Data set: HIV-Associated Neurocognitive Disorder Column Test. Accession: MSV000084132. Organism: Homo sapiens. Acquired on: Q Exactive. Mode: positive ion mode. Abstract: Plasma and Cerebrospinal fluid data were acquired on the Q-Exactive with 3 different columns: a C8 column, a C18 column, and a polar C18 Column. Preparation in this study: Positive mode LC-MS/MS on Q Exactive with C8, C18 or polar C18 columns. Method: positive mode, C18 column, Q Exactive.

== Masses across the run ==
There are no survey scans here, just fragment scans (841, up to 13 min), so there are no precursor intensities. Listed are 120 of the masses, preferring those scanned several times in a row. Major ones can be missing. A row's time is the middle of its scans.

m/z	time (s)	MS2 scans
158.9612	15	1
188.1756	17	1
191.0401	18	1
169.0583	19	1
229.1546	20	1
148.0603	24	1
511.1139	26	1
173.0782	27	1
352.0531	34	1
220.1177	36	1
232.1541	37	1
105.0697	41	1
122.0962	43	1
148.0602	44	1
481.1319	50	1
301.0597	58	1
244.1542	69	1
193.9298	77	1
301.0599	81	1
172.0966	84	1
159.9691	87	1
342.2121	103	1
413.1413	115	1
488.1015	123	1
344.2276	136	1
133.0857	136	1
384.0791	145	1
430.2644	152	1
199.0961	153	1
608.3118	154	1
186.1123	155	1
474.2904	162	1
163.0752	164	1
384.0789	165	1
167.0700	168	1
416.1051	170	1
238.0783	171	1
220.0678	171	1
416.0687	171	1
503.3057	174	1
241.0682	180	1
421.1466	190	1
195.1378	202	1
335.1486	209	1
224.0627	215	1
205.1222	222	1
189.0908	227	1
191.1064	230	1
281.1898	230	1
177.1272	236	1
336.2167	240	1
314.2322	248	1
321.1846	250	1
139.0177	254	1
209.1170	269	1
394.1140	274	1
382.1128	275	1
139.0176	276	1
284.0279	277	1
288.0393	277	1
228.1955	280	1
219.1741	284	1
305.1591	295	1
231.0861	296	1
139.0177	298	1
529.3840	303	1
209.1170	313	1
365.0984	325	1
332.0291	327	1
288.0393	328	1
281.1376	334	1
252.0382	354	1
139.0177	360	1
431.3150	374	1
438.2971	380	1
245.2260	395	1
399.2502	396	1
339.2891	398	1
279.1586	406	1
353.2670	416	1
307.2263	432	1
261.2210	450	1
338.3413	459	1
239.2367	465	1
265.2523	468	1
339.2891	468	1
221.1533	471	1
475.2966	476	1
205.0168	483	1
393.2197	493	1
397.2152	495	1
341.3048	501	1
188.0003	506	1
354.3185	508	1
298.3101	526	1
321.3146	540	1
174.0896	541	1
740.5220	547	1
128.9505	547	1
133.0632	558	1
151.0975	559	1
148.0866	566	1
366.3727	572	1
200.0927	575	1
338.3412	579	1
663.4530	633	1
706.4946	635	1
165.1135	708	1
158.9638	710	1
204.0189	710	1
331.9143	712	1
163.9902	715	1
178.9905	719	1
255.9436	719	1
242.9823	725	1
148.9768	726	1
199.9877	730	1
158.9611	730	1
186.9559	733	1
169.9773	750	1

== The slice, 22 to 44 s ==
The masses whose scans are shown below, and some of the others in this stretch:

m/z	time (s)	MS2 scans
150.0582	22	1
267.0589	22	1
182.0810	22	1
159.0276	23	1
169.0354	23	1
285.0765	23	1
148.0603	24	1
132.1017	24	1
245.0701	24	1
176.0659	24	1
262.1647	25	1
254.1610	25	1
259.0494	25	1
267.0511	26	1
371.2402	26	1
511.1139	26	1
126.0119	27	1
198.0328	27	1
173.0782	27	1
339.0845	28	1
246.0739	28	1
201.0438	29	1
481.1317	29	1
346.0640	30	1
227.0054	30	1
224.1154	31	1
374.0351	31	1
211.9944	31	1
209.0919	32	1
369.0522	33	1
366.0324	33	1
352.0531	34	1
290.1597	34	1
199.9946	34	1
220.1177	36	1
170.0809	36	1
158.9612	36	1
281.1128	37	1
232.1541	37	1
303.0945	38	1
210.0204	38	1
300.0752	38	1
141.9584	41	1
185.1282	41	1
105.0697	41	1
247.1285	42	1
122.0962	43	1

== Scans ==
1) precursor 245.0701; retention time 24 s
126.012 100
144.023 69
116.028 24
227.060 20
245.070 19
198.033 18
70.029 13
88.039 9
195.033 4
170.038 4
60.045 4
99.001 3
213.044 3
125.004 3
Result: [M+H]+ of C8H12N4O3S; best candidate, uncertain: CON=C(C(=O)NCCO)c1csc(N)n1.
Peak assignments: 70.029 C3H4NO+ | 88.039 C3H6NO2+ | 116.028 C3H6N3S+ | 126.012 C4H4N3S+ | 144.023 C4H6N3OS+ | 195.033 C7H7N4OS+ | 198.033 C7H8N3O2S+ (loss of CH5NO) | 227.060 C8H11N4O2S+ (loss of H2O) | 245.070 C8H13N4O3S+ precursor
Chance of each structure for C8H12N4O3S [M+H]+: CON=C(C(=O)NCCO)c1csc(N)n1, p=0.56 | other, p=0.44

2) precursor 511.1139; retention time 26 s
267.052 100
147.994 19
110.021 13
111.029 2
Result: Appears at about the same time as scan 1, and the two masses fit one molecule, C8H12N4O3S, as [M+H]+ there and [2M+Na]+ here. The ion is then C16H24N8NaO6S2+.
Peak assignments: 147.994 C4H3N3NaS+

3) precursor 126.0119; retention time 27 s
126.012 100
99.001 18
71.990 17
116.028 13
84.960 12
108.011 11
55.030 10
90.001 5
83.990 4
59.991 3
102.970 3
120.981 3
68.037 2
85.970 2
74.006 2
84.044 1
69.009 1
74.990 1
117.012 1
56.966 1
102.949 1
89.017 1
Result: Neutral losses: HCN to 99.001. Formula: undetermined. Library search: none.

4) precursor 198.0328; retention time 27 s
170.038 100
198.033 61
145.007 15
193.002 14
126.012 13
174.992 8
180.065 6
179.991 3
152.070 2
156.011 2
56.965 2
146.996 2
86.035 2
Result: [M+H-H2O]+ of C7H9N3O3S; best candidate, uncertain: 2-[(2-amino-1,3-thiazole-4-carbonyl)amino]propanoic acid, CC(NC(=O)c1csc(N)n1)C(=O)O. Class: Carboxylic acids and derivatives.
Peak assignments: 126.012 C4H4N3S+ (loss of C3H4O2) | 145.007 C4H5N2O2S+ (loss of C3H3N) | 170.038 C6H8N3OS+ (loss of CO) | 198.033 C7H8N3O2S+ precursor
Chance of each structure for C7H9N3O3S [M+H-H2O]+: 2-[(2-amino-1,3-thiazole-4-carbonyl)amino]propanoic acid, CC(NC(=O)c1csc(N)n1)C(=O)O, p=0.50 | other, p=0.50

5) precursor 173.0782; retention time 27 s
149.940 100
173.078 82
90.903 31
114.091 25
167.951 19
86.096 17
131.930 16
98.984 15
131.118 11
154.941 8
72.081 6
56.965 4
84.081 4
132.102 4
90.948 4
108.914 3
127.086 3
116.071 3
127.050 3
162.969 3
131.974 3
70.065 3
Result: Formula: undetermined. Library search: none.

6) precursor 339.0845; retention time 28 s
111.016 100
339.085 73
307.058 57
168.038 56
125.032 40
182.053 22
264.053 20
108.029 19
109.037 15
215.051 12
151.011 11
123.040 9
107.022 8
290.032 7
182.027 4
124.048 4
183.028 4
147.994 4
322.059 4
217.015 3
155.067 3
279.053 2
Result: Neutral losses: CH4O to 307.058, C2H5NO2 to 264.053. Tentative formulas, best first: C11H19N2O8S+, score 0.29. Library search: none.

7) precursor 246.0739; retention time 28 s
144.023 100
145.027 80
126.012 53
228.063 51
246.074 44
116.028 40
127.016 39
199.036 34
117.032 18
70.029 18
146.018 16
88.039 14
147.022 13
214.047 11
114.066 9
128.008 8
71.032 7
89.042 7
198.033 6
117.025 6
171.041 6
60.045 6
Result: Neutral losses: H2O to 228.063, CH4O to 214.047. By mass alone: 114.066 C4H8N3O+, 88.039 C3H6NO2+, 70.029 C3H4NO+. Formula: undetermined. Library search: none.

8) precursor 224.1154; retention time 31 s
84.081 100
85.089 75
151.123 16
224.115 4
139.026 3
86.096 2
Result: By mass alone: 151.123 C9H15N2+, 84.081 C5H10N+. Commonly read as 84.081 (lysine or pipecolate immonium), though other structures fit. Tentative formulas, best first: C12H15N3Na+, score 0.10. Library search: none.

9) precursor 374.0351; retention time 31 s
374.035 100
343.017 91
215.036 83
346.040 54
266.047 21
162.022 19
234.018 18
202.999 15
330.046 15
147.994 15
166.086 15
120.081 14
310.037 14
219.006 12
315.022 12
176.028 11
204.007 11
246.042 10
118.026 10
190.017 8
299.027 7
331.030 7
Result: Neutral losses: CO to 346.040, CO2 to 330.046. By mass alone: 166.086 C9H12NO2+, 120.081 C8H10N+. Commonly read as 120.081 (phenylalanine immonium), though other structures fit. Formula: undetermined. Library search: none.

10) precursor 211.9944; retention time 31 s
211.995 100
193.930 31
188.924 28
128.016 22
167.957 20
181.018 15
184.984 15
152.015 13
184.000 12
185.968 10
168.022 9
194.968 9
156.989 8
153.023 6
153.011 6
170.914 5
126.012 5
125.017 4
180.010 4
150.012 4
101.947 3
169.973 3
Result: Neutral losses: NH3 to 194.968, HCN to 184.984, CO to 184.000. Formula: undetermined. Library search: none.

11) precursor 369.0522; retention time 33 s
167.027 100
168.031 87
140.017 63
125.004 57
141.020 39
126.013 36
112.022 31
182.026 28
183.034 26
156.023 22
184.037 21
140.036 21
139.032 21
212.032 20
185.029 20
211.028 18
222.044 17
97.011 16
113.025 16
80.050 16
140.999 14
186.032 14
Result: By mass alone: 80.050 C5H6N+. Formula: undetermined. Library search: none.

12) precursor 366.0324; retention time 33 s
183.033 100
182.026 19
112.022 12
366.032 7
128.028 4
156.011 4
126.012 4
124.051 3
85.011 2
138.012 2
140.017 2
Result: C13H12N5O4S2+; most likely C13H11N5O4S2 as [M+H]+. No structure assigned. Class: Lactams.
Peak assignments: 112.022 C5H6NS+ | 128.028 C4H6N3S+ | 156.011 C6H6NO2S+ | 182.026 C6H6N4OS+• | 183.033 C6H7N4OS+ | 366.032 C13H12N5O4S2+ precursor

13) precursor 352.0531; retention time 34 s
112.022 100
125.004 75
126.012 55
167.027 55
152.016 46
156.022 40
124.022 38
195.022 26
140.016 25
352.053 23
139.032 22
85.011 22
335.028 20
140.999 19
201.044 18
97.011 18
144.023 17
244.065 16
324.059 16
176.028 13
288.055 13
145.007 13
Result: Neutral losses: NH3 to 335.028, CO to 324.059. Formula: undetermined. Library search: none.

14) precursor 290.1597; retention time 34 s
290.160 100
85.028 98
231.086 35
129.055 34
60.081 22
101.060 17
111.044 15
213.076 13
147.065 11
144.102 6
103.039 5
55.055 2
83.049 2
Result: [M+H]+ of CAR 6:1;O2, C13H23NO6; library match, given at the level the spectrum supports. Belongs to acylcarnitine.
Peak assignments: 55.055 C4H7+ | 60.081 C3H10N+ | 83.049 C5H7O+ | 85.028 C4H5O2+ | 101.060 C5H9O2+ | 103.039 C4H7O3+ | 111.044 C6H7O2+ | 129.055 C6H9O3+ | 144.102 C7H14NO2+ | 213.076 C10H13O5+ | 231.086 C10H15O6+ (loss of C3H9N) | 290.160 C13H24NO6+ precursor

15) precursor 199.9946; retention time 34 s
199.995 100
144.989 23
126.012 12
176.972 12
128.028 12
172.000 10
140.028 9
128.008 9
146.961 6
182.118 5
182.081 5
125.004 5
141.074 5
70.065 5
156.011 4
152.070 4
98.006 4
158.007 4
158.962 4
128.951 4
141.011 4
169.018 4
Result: Best ion formula, uncertain: C6H6N3OS2+. Possibly formed in the source.

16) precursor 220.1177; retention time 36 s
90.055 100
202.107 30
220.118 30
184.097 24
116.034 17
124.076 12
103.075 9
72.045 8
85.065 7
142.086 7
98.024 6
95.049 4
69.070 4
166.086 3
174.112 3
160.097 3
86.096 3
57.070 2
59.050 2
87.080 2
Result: [M+H]+ of pantothenic acid (C9H17NO5); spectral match. CC(C)(CO)C(O)C(=O)NCCC(=O)O. Belongs to Organic oxygen compounds / Organooxygen compounds.
Peak assignments: 57.070 C4H9+ | 59.050 C3H7O+ | 69.070 C5H9+ | 72.045 C3H6NO+ | 85.065 C5H9O+ | 86.096 C5H12N+ | 87.080 C5H11O+ | 90.055 C3H8NO2+ | 95.049 C6H7O+ | 98.024 C4H4NO2+ | 103.075 C5H11O2+ from *C(O)C(C)(C)CO | 116.034 C4H6NO3+ from *C(=O)NCCC(=O)O | 124.076 C7H10NO+ | 142.086 C7H12NO2+ (loss of C2H6O3) | 160.097 C7H14NO3+ from *CNC(=O)C(O)C(C)(C)CO | 166.086 C9H12NO2+ (loss of 3 H2O) | 174.112 C8H16NO3+ (loss of CH2O2) | 184.097 C9H14NO3+ (loss of 2 H2O) | 202.107 C9H16NO4+ (loss of H2O) | 220.118 C9H18NO5+ precursor

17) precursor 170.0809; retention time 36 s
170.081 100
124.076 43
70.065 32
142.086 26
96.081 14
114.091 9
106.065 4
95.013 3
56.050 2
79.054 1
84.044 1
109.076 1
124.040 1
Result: The ion is C8H12NO3+.
Peak assignments: 56.050 C3H6N+ | 70.065 C4H8N+ | 95.013 C5H3O2+ (loss of C3H9NO) | 96.081 C6H10N+ (loss of C2H2O3) | 106.065 C7H8N+ (loss of CH2O2 + H2O) | 114.091 C6H12NO+ (loss of C2O2) | 124.076 C7H10NO+ (loss of CH2O2) | 142.086 C7H12NO2+ (loss of CO) | 170.081 C8H12NO3+ precursor
Chance of each structure for C8H11NO3 [M+H]+: CC1OC(=O)C2CCCN2C1=O, p=0.13 | other, p=0.87

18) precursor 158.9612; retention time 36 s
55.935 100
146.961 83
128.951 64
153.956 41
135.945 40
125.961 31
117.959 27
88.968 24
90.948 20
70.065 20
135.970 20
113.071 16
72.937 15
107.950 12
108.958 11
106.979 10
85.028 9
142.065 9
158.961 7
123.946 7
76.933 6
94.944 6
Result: Reads as inorganic or metal-containing ion.

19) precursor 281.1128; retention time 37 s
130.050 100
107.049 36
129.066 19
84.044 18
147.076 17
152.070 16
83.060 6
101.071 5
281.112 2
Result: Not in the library, but it fragments like a known compound (NC(=O)CCC(NC(=O)CCc1ccccc1)C(=O)O) offset by +1.9793 = +O -CH2. Formula C13H16N2O5, [M+H]+.
Peak assignments: 83.060 C4H7N2+ | 84.044 C4H6NO+ | 101.071 C4H9N2O+ | 107.049 C7H7O+ | 129.066 C5H9N2O2+ | 130.050 C5H8NO3+ | 147.076 C5H11N2O3+ | 152.070 C8H10NO2+ | 281.112 C13H17N2O5+ precursor

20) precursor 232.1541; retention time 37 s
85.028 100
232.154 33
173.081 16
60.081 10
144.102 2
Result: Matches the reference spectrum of CAR 4:0: C11H22NO4, ion [M]+. Belongs to acylcarnitine.
Peak assignments: 60.081 C3H10N+ | 85.028 C4H5O2+ | 144.102 C7H14NO2+ (loss of C4H8O2) | 173.081 C8H13O4+ (loss of C3H9N) | 232.154 C11H22NO4+ precursor

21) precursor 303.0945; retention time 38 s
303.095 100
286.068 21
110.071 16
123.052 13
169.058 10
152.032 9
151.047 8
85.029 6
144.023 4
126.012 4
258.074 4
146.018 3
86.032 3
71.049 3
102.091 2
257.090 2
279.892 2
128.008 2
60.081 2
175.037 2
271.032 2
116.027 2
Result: Elutes with scan 19, and together they fit one molecule, C13H16N2O5, as [M+H]+ there and [M+Na]+ here. The ion is then C13H16N2NaO5+.
Peak assignments: 60.081 C3H10N+ | 71.049 C4H7O+ | 85.029 C4H5O2+ | 102.091 C5H12NO+ | 123.052 C4H8N2NaO+ | 151.047 C5H8N2NaO2+ | 152.032 C5H7NNaO3+ | 169.058 C5H10N2NaO3+ | 257.090 C12H14N2NaO3+ (loss of CH2O2) | 258.074 C12H13NNaO4+ (loss of CH3NO) | 286.068 C13H13NNaO5+ (loss of NH3) | 303.095 C13H16N2NaO5+ precursor

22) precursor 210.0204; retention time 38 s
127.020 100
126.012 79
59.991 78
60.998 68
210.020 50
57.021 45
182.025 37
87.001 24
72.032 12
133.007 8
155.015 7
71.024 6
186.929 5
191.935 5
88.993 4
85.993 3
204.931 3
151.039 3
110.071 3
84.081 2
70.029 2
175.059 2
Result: Neutral losses: CO to 182.025. Formula: undetermined. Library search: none.

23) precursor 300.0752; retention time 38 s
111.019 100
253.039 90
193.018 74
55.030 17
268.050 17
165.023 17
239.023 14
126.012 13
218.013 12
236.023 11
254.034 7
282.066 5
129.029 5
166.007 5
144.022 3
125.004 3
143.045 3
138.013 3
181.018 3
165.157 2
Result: C10H14N5O4S+; most likely C10H13N5O4S as [M+H]+. No structure assigned.
Peak assignments: 55.030 C2H3N2+ | 111.019 C4H3N2O2+ | 126.012 C4H4N3S+ | 129.029 C4H5N2O3+ | 165.023 C6H5N4S+ | 166.007 C6H4N3OS+ | 193.018 C7H5N4OS+ | 236.023 C8H6N5O2S+ | 239.023 C8H7N4O3S+ (loss of C2H7NO) | 253.039 C9H9N4O3S+ (loss of CH5NO) | 254.034 C8H8N5O3S+ (loss of C2H6O) | 268.050 C9H10N5O3S+ (loss of CH4O) | 282.066 C10H12N5O3S+ (loss of H2O)

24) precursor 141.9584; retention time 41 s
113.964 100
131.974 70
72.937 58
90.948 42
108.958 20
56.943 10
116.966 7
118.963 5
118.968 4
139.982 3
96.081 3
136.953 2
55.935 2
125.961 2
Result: Reads as inorganic or metal-containing ion.

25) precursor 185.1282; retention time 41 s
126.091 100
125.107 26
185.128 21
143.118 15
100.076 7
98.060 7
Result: The ion is C9H17N2O2+.
Peak assignments: 98.060 C5H8NO+ (loss of C4H9NO) | 100.076 C5H10NO+ (loss of C4H7NO) | 125.107 C7H13N2+ (loss of C2H4O2) | 126.091 C7H12NO+ (loss of C2H5NO) | 143.118 C7H15N2O+ (loss of C2H2O) | 185.128 C9H17N2O2+ precursor

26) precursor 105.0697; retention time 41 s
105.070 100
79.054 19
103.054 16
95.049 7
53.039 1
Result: The ion is C8H9+.

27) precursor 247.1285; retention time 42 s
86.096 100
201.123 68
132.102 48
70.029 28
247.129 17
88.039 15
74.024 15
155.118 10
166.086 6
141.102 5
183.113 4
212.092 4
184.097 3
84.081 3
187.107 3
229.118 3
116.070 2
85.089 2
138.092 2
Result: C10H19N2O5+; most likely C10H18N2O5 as [M+H]+. No structure assigned.
Peak assignments: 70.029 C3H4NO+ | 74.024 C2H4NO2+ | 86.096 C5H12N+ | 88.039 C3H6NO2+ | 132.102 C6H14NO2+ | 141.102 C7H13N2O+ | 155.118 C8H15N2O+ (loss of C2H4O4) | 166.086 C9H12NO2+ | 183.113 C9H15N2O2+ (loss of CH2O2 + H2O) | 201.123 C9H17N2O3+ (loss of CH2O2) | 212.092 C10H14NO4+ (loss of H2O + NH3) | 247.129 C10H19N2O5+ precursor
Chance of each structure for C10H18N2O5 [M+H]+: beta-Aspartylleucine, CC(C)CC(NC(=O)CC(N)C(=O)O)C(=O)O, p=0.43 | Asp-Ile, CCC(C)C(NC(=O)C(N)CC(=O)O)C(=O)O, p=0.03 | other, p=0.54

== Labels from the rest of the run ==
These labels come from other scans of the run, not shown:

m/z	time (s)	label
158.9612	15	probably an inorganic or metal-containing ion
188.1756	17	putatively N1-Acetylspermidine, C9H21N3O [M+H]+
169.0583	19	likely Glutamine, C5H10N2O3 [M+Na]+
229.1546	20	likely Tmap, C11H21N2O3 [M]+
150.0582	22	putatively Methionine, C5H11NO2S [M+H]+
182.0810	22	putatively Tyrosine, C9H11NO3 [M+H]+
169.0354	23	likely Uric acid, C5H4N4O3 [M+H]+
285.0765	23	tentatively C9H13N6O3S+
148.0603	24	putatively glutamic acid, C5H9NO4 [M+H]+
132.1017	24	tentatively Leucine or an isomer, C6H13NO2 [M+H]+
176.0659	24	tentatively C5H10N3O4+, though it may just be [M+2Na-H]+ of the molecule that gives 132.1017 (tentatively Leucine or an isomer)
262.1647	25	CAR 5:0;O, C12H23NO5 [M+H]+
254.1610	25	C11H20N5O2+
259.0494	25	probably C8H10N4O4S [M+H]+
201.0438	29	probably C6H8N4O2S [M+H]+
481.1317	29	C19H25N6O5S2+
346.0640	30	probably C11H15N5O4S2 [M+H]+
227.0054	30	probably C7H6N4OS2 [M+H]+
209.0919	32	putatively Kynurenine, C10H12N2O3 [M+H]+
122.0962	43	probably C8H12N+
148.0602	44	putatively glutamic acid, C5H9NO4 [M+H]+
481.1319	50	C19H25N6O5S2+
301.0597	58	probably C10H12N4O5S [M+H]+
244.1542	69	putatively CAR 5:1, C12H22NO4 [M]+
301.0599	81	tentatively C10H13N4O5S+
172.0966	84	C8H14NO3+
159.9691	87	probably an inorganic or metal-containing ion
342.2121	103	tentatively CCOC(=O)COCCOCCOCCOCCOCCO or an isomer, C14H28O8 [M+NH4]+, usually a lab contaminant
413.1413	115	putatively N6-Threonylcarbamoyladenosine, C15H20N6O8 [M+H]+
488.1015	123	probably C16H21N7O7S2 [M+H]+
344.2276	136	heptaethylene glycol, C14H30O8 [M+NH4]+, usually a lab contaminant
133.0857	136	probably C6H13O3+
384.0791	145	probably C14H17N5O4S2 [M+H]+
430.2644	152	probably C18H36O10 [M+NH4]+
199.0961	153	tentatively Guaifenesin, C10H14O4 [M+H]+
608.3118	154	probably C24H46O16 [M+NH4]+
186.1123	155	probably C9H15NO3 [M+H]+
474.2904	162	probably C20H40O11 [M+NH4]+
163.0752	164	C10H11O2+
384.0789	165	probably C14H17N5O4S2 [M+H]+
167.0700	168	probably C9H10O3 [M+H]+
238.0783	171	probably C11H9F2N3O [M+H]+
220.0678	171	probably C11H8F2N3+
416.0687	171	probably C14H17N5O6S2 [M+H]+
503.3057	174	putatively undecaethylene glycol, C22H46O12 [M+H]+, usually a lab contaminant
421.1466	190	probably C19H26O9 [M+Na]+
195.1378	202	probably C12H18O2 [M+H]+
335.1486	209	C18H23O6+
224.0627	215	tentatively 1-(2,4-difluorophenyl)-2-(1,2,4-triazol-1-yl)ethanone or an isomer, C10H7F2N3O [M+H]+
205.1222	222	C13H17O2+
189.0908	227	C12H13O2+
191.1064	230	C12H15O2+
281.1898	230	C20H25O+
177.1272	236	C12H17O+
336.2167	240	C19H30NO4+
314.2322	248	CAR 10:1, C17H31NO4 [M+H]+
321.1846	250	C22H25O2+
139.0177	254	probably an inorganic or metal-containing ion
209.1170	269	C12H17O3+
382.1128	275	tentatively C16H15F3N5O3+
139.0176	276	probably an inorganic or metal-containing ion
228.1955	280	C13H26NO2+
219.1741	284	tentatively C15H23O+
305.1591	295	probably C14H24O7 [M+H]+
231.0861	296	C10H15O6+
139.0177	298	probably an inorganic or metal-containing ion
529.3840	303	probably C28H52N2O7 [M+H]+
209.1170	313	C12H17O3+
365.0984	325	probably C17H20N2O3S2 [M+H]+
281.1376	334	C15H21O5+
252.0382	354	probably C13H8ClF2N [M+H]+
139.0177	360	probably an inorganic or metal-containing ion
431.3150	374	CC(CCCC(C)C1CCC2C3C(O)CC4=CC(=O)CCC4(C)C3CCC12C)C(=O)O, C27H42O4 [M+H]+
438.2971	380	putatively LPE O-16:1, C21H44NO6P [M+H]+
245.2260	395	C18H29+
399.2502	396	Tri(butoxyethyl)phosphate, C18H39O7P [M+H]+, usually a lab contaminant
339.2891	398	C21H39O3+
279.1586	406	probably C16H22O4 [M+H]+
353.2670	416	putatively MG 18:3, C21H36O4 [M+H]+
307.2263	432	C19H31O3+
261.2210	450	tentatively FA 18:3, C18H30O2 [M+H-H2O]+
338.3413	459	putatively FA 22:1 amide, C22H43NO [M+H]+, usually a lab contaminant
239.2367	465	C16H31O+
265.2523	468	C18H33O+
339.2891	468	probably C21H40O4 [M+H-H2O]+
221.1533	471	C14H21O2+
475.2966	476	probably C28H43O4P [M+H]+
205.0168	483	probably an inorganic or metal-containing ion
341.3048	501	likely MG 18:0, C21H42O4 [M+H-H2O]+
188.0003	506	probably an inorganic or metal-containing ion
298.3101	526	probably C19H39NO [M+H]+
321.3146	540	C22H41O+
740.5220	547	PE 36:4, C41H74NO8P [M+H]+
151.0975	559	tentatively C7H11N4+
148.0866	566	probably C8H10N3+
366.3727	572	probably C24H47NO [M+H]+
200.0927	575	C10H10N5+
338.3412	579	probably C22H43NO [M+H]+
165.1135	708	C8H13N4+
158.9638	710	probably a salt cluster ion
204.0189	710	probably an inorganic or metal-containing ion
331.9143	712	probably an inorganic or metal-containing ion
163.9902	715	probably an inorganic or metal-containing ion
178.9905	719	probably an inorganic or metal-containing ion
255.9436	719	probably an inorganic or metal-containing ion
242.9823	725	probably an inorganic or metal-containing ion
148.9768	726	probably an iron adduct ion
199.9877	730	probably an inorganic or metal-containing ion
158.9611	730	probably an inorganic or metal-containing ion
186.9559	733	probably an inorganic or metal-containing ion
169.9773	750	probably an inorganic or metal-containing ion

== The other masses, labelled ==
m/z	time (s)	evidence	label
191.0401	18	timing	probably [M+2Na-H]+ of the molecule that gives 169.0583 (likely Glutamine)
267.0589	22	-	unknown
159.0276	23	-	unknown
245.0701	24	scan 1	tentatively CON=C(C(=O)NCCO)c1csc(N)n1, C8H12N4O3S [M+H]+
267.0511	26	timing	probably [M+Na]+ of the molecule that gives 245.0701 (tentatively CON=C(C(=O)NCCO)c1csc(N)n1)
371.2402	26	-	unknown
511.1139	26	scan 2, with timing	probably [2M+Na]+ of the molecule that gives 245.0701 (tentatively CON=C(C(=O)NCCO)c1csc(N)n1)
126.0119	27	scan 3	unknown
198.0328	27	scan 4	tentatively 2-[(2-amino-1,3-thiazole-4-carbonyl)amino]propanoic acid, C7H9N3O3S [M+H-H2O]+
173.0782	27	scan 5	unknown
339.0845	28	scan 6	unknown
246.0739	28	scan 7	unknown
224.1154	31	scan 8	unknown
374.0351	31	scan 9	unknown
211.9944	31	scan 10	unknown
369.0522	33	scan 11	unknown
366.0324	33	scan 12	probably C13H11N5O4S2 [M+H]+
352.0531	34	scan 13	unknown
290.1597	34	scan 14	putatively CAR 6:1;O2, C13H23NO6 [M+H]+
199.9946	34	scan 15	tentatively C6H6N3OS2+
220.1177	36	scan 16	putatively pantothenic acid, C9H17NO5 [M+H]+
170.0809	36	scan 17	C8H12NO3+
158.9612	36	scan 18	probably an inorganic or metal-containing ion
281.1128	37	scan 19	probably C13H16N2O5 [M+H]+
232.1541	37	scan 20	putatively CAR 4:0, C11H22NO4 [M]+
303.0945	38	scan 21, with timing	probably [M+Na]+ of the molecule that gives 281.1128 (C13H16N2O5)
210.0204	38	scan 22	unknown
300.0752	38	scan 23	probably C10H13N5O4S [M+H]+
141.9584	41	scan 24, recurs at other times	probably an inorganic or metal-containing ion (perhaps background, or a peak's tail)
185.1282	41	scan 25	C9H17N2O2+
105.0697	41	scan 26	probably C8H9+
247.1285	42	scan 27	probably C10H18N2O5 [M+H]+
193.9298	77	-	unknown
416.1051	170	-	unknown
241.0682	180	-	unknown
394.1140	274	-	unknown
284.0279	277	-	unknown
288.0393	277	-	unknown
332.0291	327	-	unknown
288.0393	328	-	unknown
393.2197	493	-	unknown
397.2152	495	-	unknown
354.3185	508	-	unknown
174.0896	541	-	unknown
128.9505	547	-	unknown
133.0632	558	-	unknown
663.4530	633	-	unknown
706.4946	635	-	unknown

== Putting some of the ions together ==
- At 19 s, 2 masses probably come from one molecule, likely Glutamine (C5H10N2O3): 169.0583 [M+Na]+ and 191.0401 [M+2Na-H]+.
- At 24 s, 3 masses probably come from one molecule, tentatively CON=C(C(=O)NCCO)c1csc(N)n1 (C8H12N4O3S): 245.0701 [M+H]+, 267.0511 [M+Na]+ and 511.1139 [2M+Na]+.
- At 37 s, 2 masses probably come from one molecule, C13H16N2O5: 281.1128 [M+H]+ and 303.0945 [M+Na]+.